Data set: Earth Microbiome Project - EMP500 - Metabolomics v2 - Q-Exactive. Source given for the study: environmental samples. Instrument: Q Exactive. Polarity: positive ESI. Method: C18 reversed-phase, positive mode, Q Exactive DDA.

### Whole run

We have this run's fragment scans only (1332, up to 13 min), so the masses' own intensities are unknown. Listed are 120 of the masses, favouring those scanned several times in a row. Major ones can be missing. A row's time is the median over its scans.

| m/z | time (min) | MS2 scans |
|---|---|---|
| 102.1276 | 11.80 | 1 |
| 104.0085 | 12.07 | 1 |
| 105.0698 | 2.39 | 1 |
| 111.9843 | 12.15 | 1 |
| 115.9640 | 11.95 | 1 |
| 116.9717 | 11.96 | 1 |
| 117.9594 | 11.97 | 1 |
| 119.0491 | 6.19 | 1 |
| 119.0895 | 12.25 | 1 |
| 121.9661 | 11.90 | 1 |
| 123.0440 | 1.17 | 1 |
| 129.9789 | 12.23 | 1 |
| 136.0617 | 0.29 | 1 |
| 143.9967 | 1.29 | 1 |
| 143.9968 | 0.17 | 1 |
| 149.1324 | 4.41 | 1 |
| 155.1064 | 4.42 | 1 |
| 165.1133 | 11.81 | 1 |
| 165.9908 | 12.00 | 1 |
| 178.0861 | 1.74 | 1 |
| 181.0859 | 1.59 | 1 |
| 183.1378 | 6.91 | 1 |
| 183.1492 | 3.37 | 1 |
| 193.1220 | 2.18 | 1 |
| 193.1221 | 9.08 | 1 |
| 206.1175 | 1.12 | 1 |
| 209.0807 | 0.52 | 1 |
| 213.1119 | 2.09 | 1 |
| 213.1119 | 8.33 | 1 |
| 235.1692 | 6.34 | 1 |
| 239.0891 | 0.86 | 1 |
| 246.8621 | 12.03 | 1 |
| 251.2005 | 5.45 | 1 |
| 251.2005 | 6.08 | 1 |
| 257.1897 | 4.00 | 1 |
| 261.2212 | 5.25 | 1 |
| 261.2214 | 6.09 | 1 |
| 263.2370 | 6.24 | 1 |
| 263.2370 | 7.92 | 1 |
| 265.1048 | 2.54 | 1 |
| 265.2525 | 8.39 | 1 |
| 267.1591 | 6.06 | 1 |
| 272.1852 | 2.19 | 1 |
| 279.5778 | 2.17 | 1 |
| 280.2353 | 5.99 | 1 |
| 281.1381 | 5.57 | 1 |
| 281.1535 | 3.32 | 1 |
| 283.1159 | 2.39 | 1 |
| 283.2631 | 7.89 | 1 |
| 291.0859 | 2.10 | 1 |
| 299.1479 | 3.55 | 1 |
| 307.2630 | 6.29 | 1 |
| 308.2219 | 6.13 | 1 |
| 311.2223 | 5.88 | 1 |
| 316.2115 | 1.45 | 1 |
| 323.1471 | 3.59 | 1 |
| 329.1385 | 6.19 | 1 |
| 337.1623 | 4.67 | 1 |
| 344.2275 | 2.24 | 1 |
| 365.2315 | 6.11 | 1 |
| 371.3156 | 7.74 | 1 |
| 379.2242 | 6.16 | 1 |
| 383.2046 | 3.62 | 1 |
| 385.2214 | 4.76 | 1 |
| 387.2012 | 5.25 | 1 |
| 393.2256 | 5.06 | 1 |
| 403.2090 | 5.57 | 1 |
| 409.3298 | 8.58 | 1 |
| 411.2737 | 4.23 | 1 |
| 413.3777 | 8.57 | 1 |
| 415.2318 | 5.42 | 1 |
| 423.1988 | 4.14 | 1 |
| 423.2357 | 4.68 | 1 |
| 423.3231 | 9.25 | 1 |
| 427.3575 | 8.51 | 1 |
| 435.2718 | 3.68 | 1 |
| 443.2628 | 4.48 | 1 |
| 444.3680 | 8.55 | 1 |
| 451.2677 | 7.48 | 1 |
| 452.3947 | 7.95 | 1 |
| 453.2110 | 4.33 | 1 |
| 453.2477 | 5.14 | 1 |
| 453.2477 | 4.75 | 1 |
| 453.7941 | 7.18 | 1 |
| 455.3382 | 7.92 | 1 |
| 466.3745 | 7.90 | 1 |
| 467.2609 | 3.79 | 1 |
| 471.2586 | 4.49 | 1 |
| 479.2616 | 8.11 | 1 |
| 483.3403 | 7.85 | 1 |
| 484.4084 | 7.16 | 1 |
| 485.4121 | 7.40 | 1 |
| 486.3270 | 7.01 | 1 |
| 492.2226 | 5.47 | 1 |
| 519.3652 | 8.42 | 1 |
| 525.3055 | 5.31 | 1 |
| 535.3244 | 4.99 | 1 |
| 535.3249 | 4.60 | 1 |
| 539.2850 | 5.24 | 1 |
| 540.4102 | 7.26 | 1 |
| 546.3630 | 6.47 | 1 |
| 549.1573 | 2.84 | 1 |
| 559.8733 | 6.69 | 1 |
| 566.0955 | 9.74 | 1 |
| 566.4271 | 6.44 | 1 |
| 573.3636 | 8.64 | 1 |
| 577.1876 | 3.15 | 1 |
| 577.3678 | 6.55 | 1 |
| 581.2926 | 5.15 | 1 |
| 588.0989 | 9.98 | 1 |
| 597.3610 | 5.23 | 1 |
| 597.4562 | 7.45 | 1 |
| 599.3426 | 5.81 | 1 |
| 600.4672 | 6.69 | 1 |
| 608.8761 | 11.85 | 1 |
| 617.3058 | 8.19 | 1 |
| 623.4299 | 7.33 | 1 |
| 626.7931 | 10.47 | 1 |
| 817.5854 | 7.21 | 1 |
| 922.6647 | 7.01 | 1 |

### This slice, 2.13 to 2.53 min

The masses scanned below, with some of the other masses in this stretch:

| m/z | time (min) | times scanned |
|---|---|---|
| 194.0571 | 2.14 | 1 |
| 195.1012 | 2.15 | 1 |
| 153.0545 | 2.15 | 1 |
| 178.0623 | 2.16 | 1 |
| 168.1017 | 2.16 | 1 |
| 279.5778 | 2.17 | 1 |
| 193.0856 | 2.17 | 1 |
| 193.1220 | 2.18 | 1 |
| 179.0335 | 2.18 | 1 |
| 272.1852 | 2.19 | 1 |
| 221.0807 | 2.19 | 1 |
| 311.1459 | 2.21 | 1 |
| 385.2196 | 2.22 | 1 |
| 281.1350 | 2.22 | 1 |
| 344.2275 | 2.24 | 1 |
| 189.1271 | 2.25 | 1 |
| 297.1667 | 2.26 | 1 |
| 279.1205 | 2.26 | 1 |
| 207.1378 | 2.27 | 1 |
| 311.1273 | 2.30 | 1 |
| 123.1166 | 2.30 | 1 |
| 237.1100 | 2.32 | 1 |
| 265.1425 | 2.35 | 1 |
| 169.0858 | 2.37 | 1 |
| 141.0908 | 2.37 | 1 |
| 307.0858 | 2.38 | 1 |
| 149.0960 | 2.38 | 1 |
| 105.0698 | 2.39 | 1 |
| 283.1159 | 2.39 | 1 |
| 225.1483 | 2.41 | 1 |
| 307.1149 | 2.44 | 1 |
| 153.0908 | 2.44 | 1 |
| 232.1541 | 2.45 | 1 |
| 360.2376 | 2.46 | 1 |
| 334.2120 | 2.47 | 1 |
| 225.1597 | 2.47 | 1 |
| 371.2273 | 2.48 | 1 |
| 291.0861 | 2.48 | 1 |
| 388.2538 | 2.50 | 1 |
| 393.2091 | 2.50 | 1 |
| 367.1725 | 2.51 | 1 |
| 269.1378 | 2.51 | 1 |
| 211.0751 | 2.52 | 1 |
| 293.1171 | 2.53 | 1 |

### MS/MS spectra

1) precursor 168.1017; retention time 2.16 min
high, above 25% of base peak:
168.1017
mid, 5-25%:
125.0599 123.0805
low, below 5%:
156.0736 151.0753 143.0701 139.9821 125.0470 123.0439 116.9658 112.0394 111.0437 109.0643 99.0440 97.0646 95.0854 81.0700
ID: Likely formula C9H13NO2 ([M+H]+, ion C9H14NO2+). Estimated probability 0.79.
Assigned peaks:
168.1017 precursor
151.0753 C9H11O2+ (NH3 lost)
125.0599 C7H9O2+ (C2H5N lost)
125.0470 C6H7NO2+•
123.0805 C8H11O+ (CH3NO lost)
123.0439 C7H7O2+ (C2H7N lost)
112.0394 C5H6NO2+ (C4H8 lost)
111.0437 C6H7O2+ (C3H7N lost)
109.0643 C7H9O+ (C2H5NO lost)
99.0440 C5H7O2+ (C4H7N lost)
97.0646 C6H9O+ (C3H5NO lost)
95.0854 C7H11+ (C2H3NO2 lost)
81.0700 C6H9+ (C3H5NO2 lost)
Ranked candidates for C9H13NO2 [M+H]+:
Azaspirodecanedione, O=C1CC2(CCCC2)CC(=O)N1 (12%)
4-hydroxy-6-(2-methylpropyl)-1H-pyridin-2-one, CC(C)Cc1cc(O)cc(=O)[nH]1 (9%)
something else (79%)

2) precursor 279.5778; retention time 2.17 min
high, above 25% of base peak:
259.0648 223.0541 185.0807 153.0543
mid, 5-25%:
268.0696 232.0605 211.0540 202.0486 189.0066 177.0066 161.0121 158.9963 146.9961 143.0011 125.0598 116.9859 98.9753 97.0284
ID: No formula scored well. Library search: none.

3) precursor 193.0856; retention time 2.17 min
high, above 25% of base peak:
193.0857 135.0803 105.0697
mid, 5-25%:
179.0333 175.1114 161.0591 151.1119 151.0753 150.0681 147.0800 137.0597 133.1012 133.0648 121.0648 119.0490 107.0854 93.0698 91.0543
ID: Ion formula C11H13O3+; adduct and structure open. Estimated probability 1.00.
Assigned peaks:
193.0857 precursor
161.0591 C10H9O2+ (CH4O lost)
151.0753 C9H11O2+ (C2H2O lost)
150.0681 C9H10O2+•
147.0800 C10H11O+ (CH2O2 lost)
137.0597 C8H9O2+ (C3H4O lost)
135.0803 C9H11O+ (C2H2O2 lost)
133.0648 C9H9O+ (C2H4O2 lost)
121.0648 C8H9O+ (C3H4O2 lost)
119.0490 C8H7O+ (C3H6O2 lost)
107.0854 C8H11+ (C3H2O3 lost)
105.0697 C8H9+ (C3H4O3 lost)
93.0698 C7H9+
91.0543 C7H7+

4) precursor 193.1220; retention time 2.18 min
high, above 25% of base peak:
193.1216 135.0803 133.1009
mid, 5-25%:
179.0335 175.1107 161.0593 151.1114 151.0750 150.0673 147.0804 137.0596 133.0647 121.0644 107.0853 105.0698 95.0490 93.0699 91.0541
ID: Ion formula C12H17O2+; adduct and structure open. Estimated probability 1.00.
Assigned peaks:
193.1216 precursor
175.1107 C12H15O+ (H2O lost)
151.1114 C10H15O+ (C2H2O lost)
151.0750 C9H11O2+ (C3H6 lost)
150.0673 C9H10O2+•
147.0804 C10H11O+ (C2H6O lost)
137.0596 C8H9O2+ (C4H8 lost)
135.0803 C9H11O+ (C3H6O lost)
133.1009 C10H13+ (C2H4O2 lost)
133.0647 C9H9O+ (C3H8O lost)
121.0644 C8H9O+ (C4H8O lost)
107.0853 C8H11+ (C4H6O2 lost)
105.0698 C8H9+ (C4H8O2 lost)
95.0490 C6H7O+ (C6H10O lost)
93.0699 C7H9+
91.0541 C7H7+

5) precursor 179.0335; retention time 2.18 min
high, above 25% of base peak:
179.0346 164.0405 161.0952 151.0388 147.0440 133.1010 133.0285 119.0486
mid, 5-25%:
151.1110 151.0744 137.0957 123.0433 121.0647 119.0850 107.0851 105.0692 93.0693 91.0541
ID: Likely formula C9H6O4 ([M+H]+, ion C9H7O4+).

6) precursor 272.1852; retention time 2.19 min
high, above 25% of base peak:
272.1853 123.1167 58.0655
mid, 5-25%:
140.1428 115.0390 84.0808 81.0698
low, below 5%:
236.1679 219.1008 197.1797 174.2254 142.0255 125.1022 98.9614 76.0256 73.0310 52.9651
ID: Likely formula C14H25NO4 ([M+H]+, ion C14H26NO4+). Estimated probability 0.97. Class: Fatty Acyls.
Assigned peaks:
272.1853 precursor
140.1428 C9H18N+
123.1167 C9H15+
115.0390 C5H7O3+
84.0808 C5H10N+
81.0698 C6H9+
58.0655 C3H8N+
Ranked candidates for C14H25NO4 [M+H]+:
COC(=O)CCC(=O)OC1CC(C)(C)NC(C)(C)C1 (25%)
CC1(C)CC(OC(=O)CCCC(=O)O)CC(C)(C)N1 (23%)
CC(CC(=O)OC1CC(C)(C)NC(C)(C)C1)C(=O)O (4%)
something else (48%)

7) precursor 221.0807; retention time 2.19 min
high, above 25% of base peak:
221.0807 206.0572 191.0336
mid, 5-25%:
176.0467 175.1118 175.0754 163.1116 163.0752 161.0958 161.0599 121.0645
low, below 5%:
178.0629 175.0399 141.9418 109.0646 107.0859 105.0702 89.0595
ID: Ion formula C12H13O4+; adduct and structure open. Estimated probability 1.00.
Assigned peaks:
221.0807 precursor
206.0572 C11H10O4+•
191.0336 C10H7O4+ (C2H6 lost)
175.0754 C11H11O2+ (CH2O2 lost)
163.0752 C10H11O2+ (C2H2O2 lost)
161.0599 C10H9O2+ (C2H4O2 lost)
121.0645 C8H9O+
107.0859 C8H11+
105.0702 C8H9+

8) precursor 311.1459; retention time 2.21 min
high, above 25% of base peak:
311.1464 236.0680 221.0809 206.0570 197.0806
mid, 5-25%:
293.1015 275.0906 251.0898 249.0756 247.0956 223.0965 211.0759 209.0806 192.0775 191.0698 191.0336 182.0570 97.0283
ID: Tentative composition C14H24NaO6+. This scan alone may not settle the call.

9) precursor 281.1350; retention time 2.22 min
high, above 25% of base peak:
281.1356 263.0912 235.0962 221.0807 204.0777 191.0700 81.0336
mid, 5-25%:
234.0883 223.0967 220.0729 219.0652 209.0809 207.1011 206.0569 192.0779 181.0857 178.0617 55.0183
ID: By mass alone: 81.0336 C5H5O+, 55.0183 C3H3O+. No formula scored well. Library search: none.

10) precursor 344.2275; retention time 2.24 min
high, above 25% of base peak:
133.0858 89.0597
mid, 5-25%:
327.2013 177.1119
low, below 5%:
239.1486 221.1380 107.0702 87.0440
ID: C14H30O8, seen as [M+NH4]+; assigned to heptaethylene glycol, OCCOCCOCCOCCOCCOCCOCCO. Estimated probability 0.96.
Assigned peaks:
327.2013 C14H31O8+ (NH3 lost)
177.1119 C8H17O4+ from *CCOCCOCCOCCO
133.0858 C6H13O3+ from *CCOCCOCCO
89.0597 C4H9O2+ from *CCOCCO
Ranked candidates for C14H30O8 [M+NH4]+:
heptaethylene glycol, OCCOCCOCCOCCOCCOCCOCCO (96%)
something else (4%)

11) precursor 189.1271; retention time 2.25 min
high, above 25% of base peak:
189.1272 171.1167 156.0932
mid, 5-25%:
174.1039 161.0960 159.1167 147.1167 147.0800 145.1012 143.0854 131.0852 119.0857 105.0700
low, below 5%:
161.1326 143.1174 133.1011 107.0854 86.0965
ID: Ion formula C13H17O+; adduct and structure open. Estimated probability 1.00.
Assigned peaks:
189.1272 precursor
174.1039 C12H14O+•
171.1167 C13H15+ (H2O lost)
161.1326 C12H17+ (CO lost)
161.0960 C11H13O+ (C2H4 lost)
159.1167 C12H15+ (CH2O lost)
156.0932 C12H12+•
147.1167 C11H15+ (C2H2O lost)
147.0800 C10H11O+ (C3H6 lost)
145.1012 C11H13+ (C2H4O lost)
143.0854 C11H11+ (C2H6O lost)
133.1011 C10H13+ (C3H4O lost)
131.0852 C10H11+ (C3H6O lost)
119.0857 C9H11+ (C4H6O lost)
107.0854 C8H11+ (C5H6O lost)
105.0700 C8H9+ (C5H8O lost)

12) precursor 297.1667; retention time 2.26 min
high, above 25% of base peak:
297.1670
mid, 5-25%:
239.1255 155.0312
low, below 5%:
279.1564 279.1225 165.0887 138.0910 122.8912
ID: Tentative composition C14H26NaO5+. Estimated probability 0.74.
Assigned peaks:
297.1670 precursor
279.1564 C14H24NaO4+ (H2O lost)
239.1255 C11H20NaO4+ (C3H6O lost)
165.0887 C8H14NaO2+
155.0312 C5H8NaO4+

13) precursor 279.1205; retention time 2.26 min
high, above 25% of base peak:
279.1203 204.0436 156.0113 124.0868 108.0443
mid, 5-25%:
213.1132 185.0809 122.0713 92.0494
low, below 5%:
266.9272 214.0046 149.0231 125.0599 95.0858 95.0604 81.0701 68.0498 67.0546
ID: By mass alone: 124.0868 C6H10N3+, 122.0713 C6H8N3+, 108.0443 C6H6NO+, 92.0494 C6H6N+. No formula scored well. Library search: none.

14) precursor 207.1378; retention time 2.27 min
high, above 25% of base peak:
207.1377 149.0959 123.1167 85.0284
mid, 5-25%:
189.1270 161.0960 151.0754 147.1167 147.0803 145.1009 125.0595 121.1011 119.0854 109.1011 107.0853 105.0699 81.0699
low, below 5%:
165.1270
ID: Ion formula C13H19O2+; adduct and structure open. Estimated probability 0.99.
Assigned peaks:
207.1377 precursor
189.1270 C13H17O+ (H2O lost)
165.1270 C11H17O+ (C2H2O lost)
161.0960 C11H13O+ (C2H6O lost)
151.0754 C9H11O2+ (C4H8 lost)
149.0959 C10H13O+ (C3H6O lost)
147.1167 C11H15+ (C2H4O2 lost)
147.0803 C10H11O+ (C3H8O lost)
145.1009 C11H13+ (C2H6O2 lost)
125.0595 C7H9O2+ (C6H10 lost)
123.1167 C9H15+ (C4H4O2 lost)
121.1011 C9H13+ (C4H6O2 lost)
119.0854 C9H11+ (C4H8O2 lost)
109.1011 C8H13+ (C5H6O2 lost)
107.0853 C8H11+
105.0699 C8H9+
85.0284 C4H5O2+
81.0699 C6H9+

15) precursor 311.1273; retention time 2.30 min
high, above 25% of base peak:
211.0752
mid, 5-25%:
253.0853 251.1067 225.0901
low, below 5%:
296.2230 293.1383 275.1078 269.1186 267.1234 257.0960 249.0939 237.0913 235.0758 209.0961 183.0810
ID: Likely formula C19H18O4 ([M+H]+, ion C19H19O4+). Estimated probability 0.81.
Assigned peaks:
257.0960 C19H13O+ (3 H2O lost)
253.0853 C16H13O3+ (C3H6O lost)
251.1067 C17H15O2+ (C2H4O2 lost)
225.0901 C15H13O2+ (C4H6O2 lost)
211.0752 C14H11O2+
183.0810 C13H11O+
Ranked candidates for C19H18O4 [M+H]+:
O=C1CCc2ccc(O)c(c2)-c2cc(ccc2O)CCC(=O)C1 (in silico) (11%)
O=C1C=CC(O)Cc2ccc(O)c(c2)-c2cc(ccc2O)CC1 (6%)
something else (83%)

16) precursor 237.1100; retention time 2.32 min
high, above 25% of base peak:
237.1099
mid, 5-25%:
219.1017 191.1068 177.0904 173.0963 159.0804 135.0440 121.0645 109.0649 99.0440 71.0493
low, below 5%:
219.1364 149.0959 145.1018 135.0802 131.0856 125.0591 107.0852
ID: Tentative composition C11H18NaO4+. Another ion of the same compound would help confirm this. Estimated probability 0.62.
Assigned peaks:
237.1099 precursor
177.0904 C11H13O2+
159.0804 C11H11O+
149.0959 C10H13O+
145.1018 C11H13+
135.0802 C9H11O+
135.0440 C8H7O2+
131.0856 C10H11+
125.0591 C7H9O2+
121.0645 C8H9O+
109.0649 C7H9O+
107.0852 C8H11+
99.0440 C5H7O2+
71.0493 C4H7O+

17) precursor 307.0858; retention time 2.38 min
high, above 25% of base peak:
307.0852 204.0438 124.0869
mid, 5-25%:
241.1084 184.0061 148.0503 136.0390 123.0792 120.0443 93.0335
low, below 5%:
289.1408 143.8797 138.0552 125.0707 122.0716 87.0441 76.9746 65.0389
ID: [M+H]+ of C13H14N4O3S, probably Cc1cc(C)nc(NS(=O)(=O)c2ccc(NC=O)cc2)n1. Estimated probability 0.72.
Assigned peaks:
307.0852 precursor
241.1084 C13H13N4O+ (H2O2S lost)
204.0438 C6H10N3O3S+
184.0061 C7H6NO3S+ from *S(=O)(=O)c1ccc(NC=O)cc1
148.0503 C7H6N3O+
138.0552 C7H8NO2+
136.0390 C7H6NO2+
125.0707 C6H9N2O+
124.0869 C6H10N3+ from *Nc1nc(C)cc(C)n1
123.0792 C6H9N3+•
122.0716 C6H8N3+ from *Nc1nc(C)cc(C)n1
120.0443 C7H6NO+ from *c1ccc(NC=O)cc1
93.0335 C6H5O+
87.0441 C4H7O2+
65.0389 C5H5+
Ranked candidates for C13H14N4O3S [M+H]+:
Cc1cc(C)nc(NS(=O)(=O)c2ccc(NC=O)cc2)n1 (72%)
something else (28%)

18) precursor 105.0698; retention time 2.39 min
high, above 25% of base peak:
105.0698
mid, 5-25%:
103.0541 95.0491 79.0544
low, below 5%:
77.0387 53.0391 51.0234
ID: Ion formula C8H9+; adduct and structure open.

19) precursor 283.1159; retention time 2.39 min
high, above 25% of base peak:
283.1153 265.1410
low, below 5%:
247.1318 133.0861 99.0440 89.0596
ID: Tentative composition C12H20NaO6+. This scan alone may not settle the call.

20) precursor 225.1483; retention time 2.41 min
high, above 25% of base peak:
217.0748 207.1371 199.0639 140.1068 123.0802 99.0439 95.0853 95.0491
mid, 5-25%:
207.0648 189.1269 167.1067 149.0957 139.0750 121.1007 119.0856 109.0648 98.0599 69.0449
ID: Likely formula C13H20O3 ([M+H]+, ion C13H21O3+). Estimated probability 0.93.
Assigned peaks:
207.1371 C13H19O2+ (H2O lost)
189.1269 C13H17O+ (2 H2O lost)
167.1067 C10H15O2+ (C3H6O lost)
149.0957 C10H13O+ (C3H8O2 lost)
139.0750 C8H11O2+ (C5H10O lost)
123.0802 C8H11O+
121.1007 C9H13+
119.0856 C9H11+
109.0648 C7H9O+
99.0439 C5H7O2+
95.0853 C7H11+
95.0491 C6H7O+

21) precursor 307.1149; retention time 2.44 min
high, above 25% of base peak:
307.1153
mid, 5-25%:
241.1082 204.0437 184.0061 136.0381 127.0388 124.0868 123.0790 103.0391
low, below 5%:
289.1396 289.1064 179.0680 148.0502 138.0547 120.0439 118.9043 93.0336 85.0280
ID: Tentative composition C14H20NaO6+. This scan alone may not settle the call.

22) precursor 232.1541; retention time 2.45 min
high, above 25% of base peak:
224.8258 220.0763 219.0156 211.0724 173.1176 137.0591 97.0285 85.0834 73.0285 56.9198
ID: Tentative composition C11H22NO4+.

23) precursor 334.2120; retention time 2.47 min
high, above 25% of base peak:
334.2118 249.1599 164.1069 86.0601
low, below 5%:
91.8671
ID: Likely formula C18H27N3O3 ([M+H]+, ion C18H28N3O3+). Estimated probability 0.82.
Assigned peaks:
334.2118 precursor
249.1599 C14H21N2O2+ (C4H7NO lost)
164.1069 C10H14NO+
86.0601 C4H8NO+

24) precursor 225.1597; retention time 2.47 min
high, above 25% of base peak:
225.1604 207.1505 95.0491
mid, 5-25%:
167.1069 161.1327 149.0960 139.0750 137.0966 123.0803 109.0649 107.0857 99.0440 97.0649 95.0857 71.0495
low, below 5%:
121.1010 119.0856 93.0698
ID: Likely formula C12H20N2O2 ([M+H]+, ion C12H21N2O2+). Estimated probability 0.97.
Assigned peaks:
225.1604 precursor
167.1069 C10H15O2+ (C2H6N2 lost)
149.0960 C10H13O+ (C2H8N2O lost)
139.0750 C8H11O2+ (C4H10N2 lost)
137.0966 C9H13O+ (C3H8N2O lost)
123.0803 C8H11O+
121.1010 C9H13+
119.0856 C9H11+
109.0649 C7H9O+
107.0857 C8H11+
99.0440 C5H7O2+
97.0649 C6H9O+
95.0857 C7H11+
95.0491 C6H7O+
93.0698 C7H9+
71.0495 C4H7O+

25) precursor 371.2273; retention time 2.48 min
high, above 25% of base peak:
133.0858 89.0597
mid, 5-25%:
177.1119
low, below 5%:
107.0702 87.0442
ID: Ion formula C16H35O9+; adduct and structure open. Estimated probability 0.99. Class: Organooxygen compounds.
Assigned peaks:
177.1119 C8H17O4+
133.0858 C6H13O3+
89.0597 C4H9O2+
87.0442 C4H7O2+

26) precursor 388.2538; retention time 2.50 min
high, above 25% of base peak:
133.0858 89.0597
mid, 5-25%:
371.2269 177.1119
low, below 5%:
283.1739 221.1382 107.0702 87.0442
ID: C16H34O9, seen as [M+NH4]+; assigned to Octaethylene glycol, OCCOCCOCCOCCOCCOCCOCCOCCO. Estimated probability 0.90.
Assigned peaks:
371.2269 C16H35O9+ (NH3 lost)
177.1119 C8H17O4+ from *CCOCCOCCOCCO
133.0858 C6H13O3+ from *CCOCCOCCO
89.0597 C4H9O2+ from *CCOCCO
87.0442 C4H7O2+
Ranked candidates for C16H34O9 [M+NH4]+:
Octaethylene glycol, OCCOCCOCCOCCOCCOCCOCCOCCO (90%)
something else (10%)

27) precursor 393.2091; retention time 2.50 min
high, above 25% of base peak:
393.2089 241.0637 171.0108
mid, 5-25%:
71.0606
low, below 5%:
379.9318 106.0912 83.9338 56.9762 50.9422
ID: Elutes with scan 26, and together they fit one molecule, C16H34O9, as [M+NH4]+ there and [M+Na]+ here. That would make the ion C16H34NaO9+.

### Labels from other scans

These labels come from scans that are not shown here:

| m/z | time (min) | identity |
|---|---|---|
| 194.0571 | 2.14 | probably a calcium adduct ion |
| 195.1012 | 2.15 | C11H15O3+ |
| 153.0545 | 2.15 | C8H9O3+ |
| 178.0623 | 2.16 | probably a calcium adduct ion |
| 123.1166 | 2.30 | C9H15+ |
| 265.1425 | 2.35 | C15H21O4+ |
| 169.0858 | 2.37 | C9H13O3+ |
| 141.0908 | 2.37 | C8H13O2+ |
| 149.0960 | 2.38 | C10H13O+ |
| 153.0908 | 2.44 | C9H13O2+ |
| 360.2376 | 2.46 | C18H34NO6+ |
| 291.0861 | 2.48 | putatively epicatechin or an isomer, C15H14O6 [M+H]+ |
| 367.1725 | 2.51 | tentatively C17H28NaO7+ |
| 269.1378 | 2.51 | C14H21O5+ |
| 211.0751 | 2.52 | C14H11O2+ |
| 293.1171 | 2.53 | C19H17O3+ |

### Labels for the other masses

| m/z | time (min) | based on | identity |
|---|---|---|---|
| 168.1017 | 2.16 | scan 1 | probably C9H13NO2 [M+H]+ |
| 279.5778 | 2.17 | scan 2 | unassigned |
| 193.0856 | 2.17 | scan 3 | C11H13O3+ |
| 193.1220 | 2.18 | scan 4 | C12H17O2+ |
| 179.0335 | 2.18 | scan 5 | probably C9H6O4 [M+H]+ |
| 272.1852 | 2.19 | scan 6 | probably C14H25NO4 [M+H]+ |
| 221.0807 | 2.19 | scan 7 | C12H13O4+ |
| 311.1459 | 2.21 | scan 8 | tentatively C14H24NaO6+ |
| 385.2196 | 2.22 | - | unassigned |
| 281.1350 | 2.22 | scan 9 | unassigned |
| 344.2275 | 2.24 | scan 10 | heptaethylene glycol, C14H30O8 [M+NH4]+, usually a lab contaminant |
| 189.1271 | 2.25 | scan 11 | C13H17O+ |
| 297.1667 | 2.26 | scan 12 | tentatively C14H26NaO5+ |
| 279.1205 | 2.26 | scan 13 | unassigned |
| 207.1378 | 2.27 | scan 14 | C13H19O2+ |
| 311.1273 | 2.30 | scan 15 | probably C19H18O4 [M+H]+ |
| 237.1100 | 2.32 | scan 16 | tentatively C11H18NaO4+ |
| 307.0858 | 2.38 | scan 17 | likely Cc1cc(C)nc(NS(=O)(=O)c2ccc(NC=O)cc2)n1, C13H14N4O3S [M+H]+ |
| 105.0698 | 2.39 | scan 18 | probably C8H9+ |
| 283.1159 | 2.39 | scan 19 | tentatively C12H20NaO6+ |
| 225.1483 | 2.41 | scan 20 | probably C13H20O3 [M+H]+ |
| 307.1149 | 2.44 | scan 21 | tentatively C14H20NaO6+ |
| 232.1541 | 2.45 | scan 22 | tentatively C11H22NO4+ |
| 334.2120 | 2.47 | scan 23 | probably C18H27N3O3 [M+H]+ |
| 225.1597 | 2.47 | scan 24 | probably C12H20N2O2 [M+H]+ |
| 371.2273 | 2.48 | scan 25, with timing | probably [M+H]+ of the molecule that gives 388.2538 (Octaethylene glycol), usually a lab contaminant |
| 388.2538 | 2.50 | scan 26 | Octaethylene glycol, C16H34O9 [M+NH4]+, usually a lab contaminant |
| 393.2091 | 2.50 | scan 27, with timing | probably [M+Na]+ of the molecule that gives 388.2538 (Octaethylene glycol), usually a lab contaminant |

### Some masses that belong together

- At 2.50 min, 3 masses probably come from one molecule, Octaethylene glycol (C16H34O9), usually a lab contaminant: 388.2538 [M+NH4]+, 371.2273 [M+H]+ and 393.2091 [M+Na]+.